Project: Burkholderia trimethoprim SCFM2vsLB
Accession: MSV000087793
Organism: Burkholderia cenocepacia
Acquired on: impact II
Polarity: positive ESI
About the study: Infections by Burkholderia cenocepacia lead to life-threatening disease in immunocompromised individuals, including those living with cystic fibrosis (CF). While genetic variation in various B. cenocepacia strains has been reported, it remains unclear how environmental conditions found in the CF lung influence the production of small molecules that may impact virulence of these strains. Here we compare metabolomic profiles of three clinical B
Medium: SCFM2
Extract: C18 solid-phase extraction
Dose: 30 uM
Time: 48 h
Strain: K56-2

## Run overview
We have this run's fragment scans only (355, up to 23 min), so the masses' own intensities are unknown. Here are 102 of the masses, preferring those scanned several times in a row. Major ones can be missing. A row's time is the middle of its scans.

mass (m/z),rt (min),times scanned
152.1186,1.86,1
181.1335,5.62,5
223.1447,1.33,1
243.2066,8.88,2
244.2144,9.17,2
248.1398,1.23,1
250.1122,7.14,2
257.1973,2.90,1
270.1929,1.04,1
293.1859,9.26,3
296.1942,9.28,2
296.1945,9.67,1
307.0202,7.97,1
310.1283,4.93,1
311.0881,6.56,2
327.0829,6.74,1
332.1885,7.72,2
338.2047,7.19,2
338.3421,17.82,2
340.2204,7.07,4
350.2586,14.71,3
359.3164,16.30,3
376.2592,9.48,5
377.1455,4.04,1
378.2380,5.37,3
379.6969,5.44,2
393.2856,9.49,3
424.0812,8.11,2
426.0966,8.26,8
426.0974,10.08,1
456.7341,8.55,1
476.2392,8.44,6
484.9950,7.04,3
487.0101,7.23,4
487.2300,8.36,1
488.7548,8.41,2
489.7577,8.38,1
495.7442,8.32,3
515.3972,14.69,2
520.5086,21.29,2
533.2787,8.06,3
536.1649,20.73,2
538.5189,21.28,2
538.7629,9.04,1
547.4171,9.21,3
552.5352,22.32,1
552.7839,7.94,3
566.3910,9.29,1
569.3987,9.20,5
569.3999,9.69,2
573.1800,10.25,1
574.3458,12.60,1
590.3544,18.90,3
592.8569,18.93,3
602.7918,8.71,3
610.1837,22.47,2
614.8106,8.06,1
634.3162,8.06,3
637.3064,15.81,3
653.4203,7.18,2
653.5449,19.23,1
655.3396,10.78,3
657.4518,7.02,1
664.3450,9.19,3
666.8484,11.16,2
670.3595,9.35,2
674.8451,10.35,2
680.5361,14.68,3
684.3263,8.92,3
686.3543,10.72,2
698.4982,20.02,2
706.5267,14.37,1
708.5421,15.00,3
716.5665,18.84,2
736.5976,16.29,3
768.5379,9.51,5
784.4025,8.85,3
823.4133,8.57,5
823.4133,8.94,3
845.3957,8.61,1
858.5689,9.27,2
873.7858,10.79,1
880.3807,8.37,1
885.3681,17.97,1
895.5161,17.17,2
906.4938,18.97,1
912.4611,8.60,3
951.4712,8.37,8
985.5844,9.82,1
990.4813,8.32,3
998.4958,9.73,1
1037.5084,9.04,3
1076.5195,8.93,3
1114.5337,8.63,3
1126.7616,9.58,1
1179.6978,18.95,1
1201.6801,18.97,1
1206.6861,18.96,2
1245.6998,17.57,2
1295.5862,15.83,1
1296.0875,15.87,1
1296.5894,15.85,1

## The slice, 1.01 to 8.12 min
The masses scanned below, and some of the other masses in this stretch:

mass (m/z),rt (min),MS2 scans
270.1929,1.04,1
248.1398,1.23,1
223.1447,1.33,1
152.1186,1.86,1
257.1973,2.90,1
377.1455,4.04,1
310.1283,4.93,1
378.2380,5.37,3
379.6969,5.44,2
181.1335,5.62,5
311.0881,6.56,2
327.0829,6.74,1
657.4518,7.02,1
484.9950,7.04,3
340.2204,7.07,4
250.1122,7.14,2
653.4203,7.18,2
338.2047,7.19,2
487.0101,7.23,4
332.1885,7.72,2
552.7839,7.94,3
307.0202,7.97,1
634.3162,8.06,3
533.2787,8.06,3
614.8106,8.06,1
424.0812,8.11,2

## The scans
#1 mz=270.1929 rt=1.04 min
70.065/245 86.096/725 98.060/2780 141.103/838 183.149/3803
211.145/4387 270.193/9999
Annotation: Ion C12H24N5O2+, likely [M+H]+ of C12H23N5O2; structure open. Confidence 0.97.
Chance of each structure for C12H23N5O2 [M+H]+: cyclo(L-Leu-Arg), CC(C)CC1NC(=O)C(CCCNC(=N)N)NC1=O: 0.44; CCC(C)C1NC(=O)C(CCCNC(=N)N)NC1=O (in silico): 0.07; something else: 0.49
Peak formulas, by exact mass: 70.065 C4H8N+; 86.096 C5H12N+; 98.060 C5H8NO+; 141.103 C7H13N2O+; 183.149 C10H19N2O+; 211.145 C11H19N2O2+; 270.193 C12H24N5O2+ (precursor)

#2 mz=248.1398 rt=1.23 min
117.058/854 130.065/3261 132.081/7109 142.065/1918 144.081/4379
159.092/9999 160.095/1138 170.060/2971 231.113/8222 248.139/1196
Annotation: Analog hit: a known compound | CC(C)(NC(=O)C(N)Cc1c[nH]c2ccccc12)C(=O)O | [M+H]+ | delta -42.0106 | -C2H2O. So [M+H]+ of C13H17N3O2.
Peak formulas, by exact mass: 130.065 C9H8N+; 132.081 C9H10N+; 142.065 C10H8N+; 144.081 C10H10N+; 159.092 C10H11N2+; 170.060 C11H8NO+; 231.113 C13H15N2O2+; 248.139 C13H18N3O2+ (precursor)

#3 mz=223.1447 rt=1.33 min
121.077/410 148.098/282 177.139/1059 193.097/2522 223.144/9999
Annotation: Ion formula probably C12H19N2O2+. Confidence 0.72.
Peak formulas, by exact mass: 121.077 C7H9N2+; 177.139 C11H17N2+; 193.097 C10H13N2O2+; 223.144 C12H19N2O2+ (precursor)

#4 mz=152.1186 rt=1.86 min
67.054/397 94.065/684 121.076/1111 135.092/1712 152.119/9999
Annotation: Ion C8H14N3+, likely [M+H]+ of C8H13N3; structure open. Confidence 0.95.
Peak formulas, by exact mass: 67.054 C5H7+; 94.065 C6H8N+; 121.076 C7H9N2+; 135.092 C8H11N2+; 152.119 C8H14N3+ (precursor)

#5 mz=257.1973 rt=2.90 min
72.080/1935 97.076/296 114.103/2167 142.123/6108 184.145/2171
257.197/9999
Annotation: Ion C12H25N4O2+, likely [M+H]+ of C12H24N4O2; structure open. Confidence 0.95.
Peak formulas, by exact mass: 72.080 C4H10N+; 97.076 C5H9N2+; 114.103 C5H12N3+; 142.123 C8H16NO+; 184.145 C9H18N3O+; 257.197 C12H25N4O2+ (precursor)

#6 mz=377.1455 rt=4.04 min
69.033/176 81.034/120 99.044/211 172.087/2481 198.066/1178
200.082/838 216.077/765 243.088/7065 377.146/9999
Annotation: Riboflavin, C17H20N4O6, [M+H]+, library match (level 2). SMILES C(O)(CO)C(O)C(O)Cn1c2nc(=O)[nH]c(=O)c-2nc2cc(C)c(C)cc21.
Peak formulas, by exact mass: 69.033 C4H5O+; 172.087 C10H10N3+; 198.066 C11H8N3O+; 200.082 C11H10N3O+; 377.146 C17H21N4O6+ (precursor)

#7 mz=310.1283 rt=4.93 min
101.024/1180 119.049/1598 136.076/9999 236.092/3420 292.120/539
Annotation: Ion C15H20NO6+, likely [M+H]+ of C15H19NO6; structure open. Confidence 0.94.
Chance of each structure for C15H19NO6 [M+H]+: CCOC(=O)C(Cc1ccc(O)cc1)NC(=O)CCC(=O)O (in silico): 0.13; COC(=O)CCC(=O)NC(Cc1ccc(O)cc1)C(=O)OC: 0.05; something else: 0.82
Peak formulas, by exact mass: 101.024 C4H5O3+; 119.049 C8H7O+; 136.076 C8H10NO+; 236.092 C12H14NO4+; 292.120 C15H18NO5+

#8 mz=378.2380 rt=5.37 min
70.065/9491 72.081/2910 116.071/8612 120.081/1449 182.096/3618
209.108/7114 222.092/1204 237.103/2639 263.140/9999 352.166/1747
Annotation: Low-mass fragments fit 116.071 C5H10NO2+, 72.081 C4H10N+, 70.065 C4H8N+.

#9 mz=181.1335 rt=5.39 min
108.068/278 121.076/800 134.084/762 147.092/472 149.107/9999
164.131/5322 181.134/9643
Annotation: Ion C10H17N2O+, likely [M+H]+ of C10H16N2O; structure open. Confidence 0.96.
Peak formulas, by exact mass: 121.076 C7H9N2+; 147.092 C9H11N2+; 149.107 C9H13N2+; 181.134 C10H17N2O+ (precursor)

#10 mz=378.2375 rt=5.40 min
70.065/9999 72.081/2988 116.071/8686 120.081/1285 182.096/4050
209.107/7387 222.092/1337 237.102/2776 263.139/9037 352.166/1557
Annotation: Low-mass fragments fit 116.071 C5H10NO2+, 72.081 C4H10N+, 70.065 C4H8N+.

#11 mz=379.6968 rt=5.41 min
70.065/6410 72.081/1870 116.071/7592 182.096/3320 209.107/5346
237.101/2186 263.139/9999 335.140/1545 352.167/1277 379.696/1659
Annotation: Low-mass fragments fit 116.071 C5H10NO2+, 72.081 C4H10N+, 70.065 C4H8N+.

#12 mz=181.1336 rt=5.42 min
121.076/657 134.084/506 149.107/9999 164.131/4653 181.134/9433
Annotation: Ion C10H17N2O+, likely [M+H]+ of C10H16N2O; structure open. Confidence 0.96.
Peak formulas, by exact mass: 121.076 C7H9N2+; 149.107 C9H13N2+; 181.134 C10H17N2O+ (precursor)

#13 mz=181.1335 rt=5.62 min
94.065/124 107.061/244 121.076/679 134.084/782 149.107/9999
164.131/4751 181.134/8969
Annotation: Ion C10H17N2O+, likely [M+H]+ of C10H16N2O; structure open. Confidence 0.96.
Peak formulas, by exact mass: 121.076 C7H9N2+; 149.107 C9H13N2+; 181.134 C10H17N2O+ (precursor)

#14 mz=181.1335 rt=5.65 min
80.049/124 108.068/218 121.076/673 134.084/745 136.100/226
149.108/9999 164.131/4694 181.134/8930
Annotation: Ion C10H17N2O+, likely [M+H]+ of C10H16N2O; structure open. Confidence 0.96.
Peak formulas, by exact mass: 121.076 C7H9N2+; 149.108 C9H13N2+; 181.134 C10H17N2O+ (precursor)

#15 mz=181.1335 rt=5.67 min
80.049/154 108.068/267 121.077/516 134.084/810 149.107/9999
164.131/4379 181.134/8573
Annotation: Ion C10H17N2O+, likely [M+H]+ of C10H16N2O; structure open. Confidence 0.96.
Peak formulas, by exact mass: 121.077 C7H9N2+; 149.107 C9H13N2+; 181.134 C10H17N2O+ (precursor)

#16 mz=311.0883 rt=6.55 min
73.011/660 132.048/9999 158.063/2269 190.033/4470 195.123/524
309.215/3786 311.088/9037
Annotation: Ion C14H19N2O2S2+, likely [M+H]+ of C14H18N2O2S2; structure open. Confidence 0.89.
Chance of each structure for C14H18N2O2S2 [M+H]+: CN1C(CO)CSC1C1CSC(c2ccccc2O)=N1 (in silico): 0.13; CC(O)C1CSC(C2CSC(c3ccccc3O)=N2)N1 (in silico): 0.05; something else: 0.82
Peak formulas, by exact mass: 73.011 C3H5S+; 132.048 C5H10NOS+; 158.063 C7H12NOS+; 190.033 C10H8NOS+; 311.088 C14H19N2O2S2+ (precursor)

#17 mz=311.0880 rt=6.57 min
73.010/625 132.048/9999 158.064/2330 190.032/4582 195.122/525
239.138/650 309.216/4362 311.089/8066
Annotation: Ion C14H19N2O2S2+, likely [M+H]+ of C14H18N2O2S2; structure open. Confidence 0.89.
Chance of each structure for C14H18N2O2S2 [M+H]+: CN1C(CO)CSC1C1CSC(c2ccccc2O)=N1 (in silico): 0.13; CC(O)C1CSC(C2CSC(c3ccccc3O)=N2)N1 (in silico): 0.05; something else: 0.82
Peak formulas, by exact mass: 73.010 C3H5S+; 132.048 C5H10NOS+; 158.064 C7H12NOS+; 190.032 C10H8NOS+; 311.089 C14H19N2O2S2+ (precursor)

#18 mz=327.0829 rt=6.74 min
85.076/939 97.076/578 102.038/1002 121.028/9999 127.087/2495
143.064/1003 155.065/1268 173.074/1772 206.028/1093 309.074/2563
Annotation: Formula candidates: C14H19N2O3S2+, score 0.26. Neutral losses: H2O to 309.074. Low-mass fragments fit 85.076 C4H9N2+.

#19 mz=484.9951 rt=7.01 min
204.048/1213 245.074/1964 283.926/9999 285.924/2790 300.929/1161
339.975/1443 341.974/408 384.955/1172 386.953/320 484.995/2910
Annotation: Reads as inorganic or metal-containing ion. Confidence 0.80.

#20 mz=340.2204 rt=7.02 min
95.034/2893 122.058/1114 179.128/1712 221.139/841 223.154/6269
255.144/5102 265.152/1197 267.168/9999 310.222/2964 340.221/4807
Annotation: Formula candidates: C17H30N3O4+, score 0.10.

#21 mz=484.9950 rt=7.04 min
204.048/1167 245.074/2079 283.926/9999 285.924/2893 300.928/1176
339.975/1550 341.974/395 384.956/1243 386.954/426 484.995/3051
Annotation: Reads as inorganic or metal-containing ion. Confidence 0.80.

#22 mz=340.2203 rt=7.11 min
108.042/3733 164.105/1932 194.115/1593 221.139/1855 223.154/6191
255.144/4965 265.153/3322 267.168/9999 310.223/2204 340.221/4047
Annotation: Formula candidates: C17H30N3O4+, score 0.10.

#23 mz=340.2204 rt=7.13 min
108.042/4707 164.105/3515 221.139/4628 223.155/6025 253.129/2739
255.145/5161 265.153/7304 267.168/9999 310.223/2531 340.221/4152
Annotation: Formula candidates: C17H30N3O4+, score 0.10.

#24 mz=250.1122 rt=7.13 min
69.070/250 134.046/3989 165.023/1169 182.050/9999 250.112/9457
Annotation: Ion C11H16N5S+, likely [M+H]+ of C11H15N5S; structure open. Confidence 0.97. Likely class: Imidazopyrimidines.
Chance of each structure for C11H15N5S [M+H]+: N-(3-methylbut-2-enyl)-2-methylsulfanyl-7H-purin-6-amine, CSc1nc(NCC=C(C)C)c2[nH]cnc2n1: 0.34; something else: 0.66
Peak formulas, by exact mass: 134.046 C5H4N5+; 165.023 C6H5N4S+; 182.050 C6H8N5S+; 250.112 C11H16N5S+ (precursor)

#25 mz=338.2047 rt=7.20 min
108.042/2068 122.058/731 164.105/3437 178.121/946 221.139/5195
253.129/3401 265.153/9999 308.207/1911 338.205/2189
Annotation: Formula candidates: C17H28N3O4+, score 0.10.

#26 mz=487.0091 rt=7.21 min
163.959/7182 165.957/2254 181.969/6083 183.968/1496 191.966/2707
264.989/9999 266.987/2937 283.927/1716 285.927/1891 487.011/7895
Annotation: Reads as inorganic or metal-containing ion. Confidence 0.80.

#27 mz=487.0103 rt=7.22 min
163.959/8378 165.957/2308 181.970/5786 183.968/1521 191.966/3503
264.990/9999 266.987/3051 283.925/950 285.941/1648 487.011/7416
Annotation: Reads as inorganic or metal-containing ion. Confidence 0.80.

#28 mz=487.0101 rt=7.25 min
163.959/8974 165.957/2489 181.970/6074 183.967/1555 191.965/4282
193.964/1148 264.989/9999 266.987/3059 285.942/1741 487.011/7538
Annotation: Reads as inorganic or metal-containing ion. Confidence 0.80.

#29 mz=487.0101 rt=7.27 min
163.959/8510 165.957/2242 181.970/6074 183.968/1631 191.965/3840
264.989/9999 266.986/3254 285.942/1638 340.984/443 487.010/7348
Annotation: Reads as inorganic or metal-containing ion. Confidence 0.80.

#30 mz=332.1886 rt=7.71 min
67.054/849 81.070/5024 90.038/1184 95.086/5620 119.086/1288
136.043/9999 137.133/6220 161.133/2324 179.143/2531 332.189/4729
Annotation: Formula candidates: C16H30NO4S+, score 0.47.

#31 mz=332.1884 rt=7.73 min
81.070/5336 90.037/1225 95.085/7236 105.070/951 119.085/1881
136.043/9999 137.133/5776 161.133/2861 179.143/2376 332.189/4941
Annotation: Formula candidates: C16H30NO4S+, score 0.53. The first would be C16H29NO4S as [M+H]+. Under C16H30NO4S+: assigned product ions: 179.143 C12H19O+, 161.133 C12H17+, 137.133 C10H17+, 136.043 C4H10NO2S+, 119.085 C9H11+, 105.070 C8H9+, 95.085 C7H11+, 90.037 C3H8NS+, 81.070 C6H9+.

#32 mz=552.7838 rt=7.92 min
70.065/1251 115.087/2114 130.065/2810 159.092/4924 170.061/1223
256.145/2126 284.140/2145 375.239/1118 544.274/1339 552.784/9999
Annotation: Low-mass fragments fit 115.087 C5H11N2O+, 70.065 C4H8N+.

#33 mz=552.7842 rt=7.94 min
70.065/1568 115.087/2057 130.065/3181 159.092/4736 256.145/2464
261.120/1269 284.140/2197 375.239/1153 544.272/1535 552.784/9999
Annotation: Low-mass fragments fit 115.087 C5H11N2O+, 70.065 C4H8N+.

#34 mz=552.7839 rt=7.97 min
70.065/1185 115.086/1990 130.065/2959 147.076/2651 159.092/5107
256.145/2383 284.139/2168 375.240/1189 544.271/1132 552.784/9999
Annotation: Low-mass fragments fit 115.086 C5H11N2O+, 70.065 C4H8N+.

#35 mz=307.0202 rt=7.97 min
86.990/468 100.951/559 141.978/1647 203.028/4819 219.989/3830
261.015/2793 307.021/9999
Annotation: Tentatively O=C(O)C1CSC(c2csc(-c3ccccc3O)n2)=N1 (C13H10N2O3S2, [M+H]+). Confidence 0.53.
Chance of each structure for C13H10N2O3S2 [M+H]+: O=C(O)C1CSC(c2csc(-c3ccccc3O)n2)=N1: 0.53; C=COc1ccc2nc(C3=NC(C(=O)O)CS3)sc2c1: 0.06; O=C(O)C1CSC(C=Cc2nc3ccc(O)cc3s2)=N1: 0.03; something else: 0.38
Peak formulas, by exact mass: 86.990 C3H3OS+; 100.951 C3HS2+; 141.978 C5H4NS2+; 203.028 C10H7N2OS+; 219.989 C10H6NOS2+; 261.015 C12H9N2OS2+; 307.021 C13H11N2O3S2+ (precursor)

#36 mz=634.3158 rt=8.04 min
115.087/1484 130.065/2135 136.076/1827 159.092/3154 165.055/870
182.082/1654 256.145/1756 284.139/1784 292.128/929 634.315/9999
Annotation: Low-mass fragments fit 115.087 C5H11N2O+.

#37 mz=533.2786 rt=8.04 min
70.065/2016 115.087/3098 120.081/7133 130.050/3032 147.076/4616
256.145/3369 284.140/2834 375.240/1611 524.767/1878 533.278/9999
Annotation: Low-mass fragments fit 115.087 C5H11N2O+, 70.065 C4H8N+.

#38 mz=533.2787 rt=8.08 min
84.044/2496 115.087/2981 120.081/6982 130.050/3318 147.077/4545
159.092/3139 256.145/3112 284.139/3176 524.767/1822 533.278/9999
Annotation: Low-mass fragments fit 115.087 C5H11N2O+.

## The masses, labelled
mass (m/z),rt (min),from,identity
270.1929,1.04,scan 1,probably C12H23N5O2 [M+H]+
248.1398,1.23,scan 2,probably C13H17N3O2 [M+H]+
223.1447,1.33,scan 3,tentatively C12H19N2O2+
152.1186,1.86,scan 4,probably C8H13N3 [M+H]+
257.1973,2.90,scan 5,probably C12H24N4O2 [M+H]+
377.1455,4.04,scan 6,"putatively Riboflavin, C17H20N4O6 [M+H]+"
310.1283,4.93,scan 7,probably C15H19NO6 [M+H]+
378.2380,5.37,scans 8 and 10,unknown
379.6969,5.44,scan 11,unknown
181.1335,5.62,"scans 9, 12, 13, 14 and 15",probably C10H16N2O [M+H]+
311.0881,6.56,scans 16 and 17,probably C14H18N2O2S2 [M+H]+
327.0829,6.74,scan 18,unknown
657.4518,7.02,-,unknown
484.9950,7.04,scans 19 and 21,probably an inorganic or metal-containing ion
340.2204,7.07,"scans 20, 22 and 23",unknown
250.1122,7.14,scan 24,probably C11H15N5S [M+H]+
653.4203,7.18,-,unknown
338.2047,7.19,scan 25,unknown
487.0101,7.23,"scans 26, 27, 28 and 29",probably an inorganic or metal-containing ion
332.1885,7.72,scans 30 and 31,unknown
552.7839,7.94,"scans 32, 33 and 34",unknown
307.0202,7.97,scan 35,"tentatively O=C(O)C1CSC(c2csc(-c3ccccc3O)n2)=N1, C13H10N2O3S2 [M+H]+"
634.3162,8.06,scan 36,unknown
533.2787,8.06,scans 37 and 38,unknown
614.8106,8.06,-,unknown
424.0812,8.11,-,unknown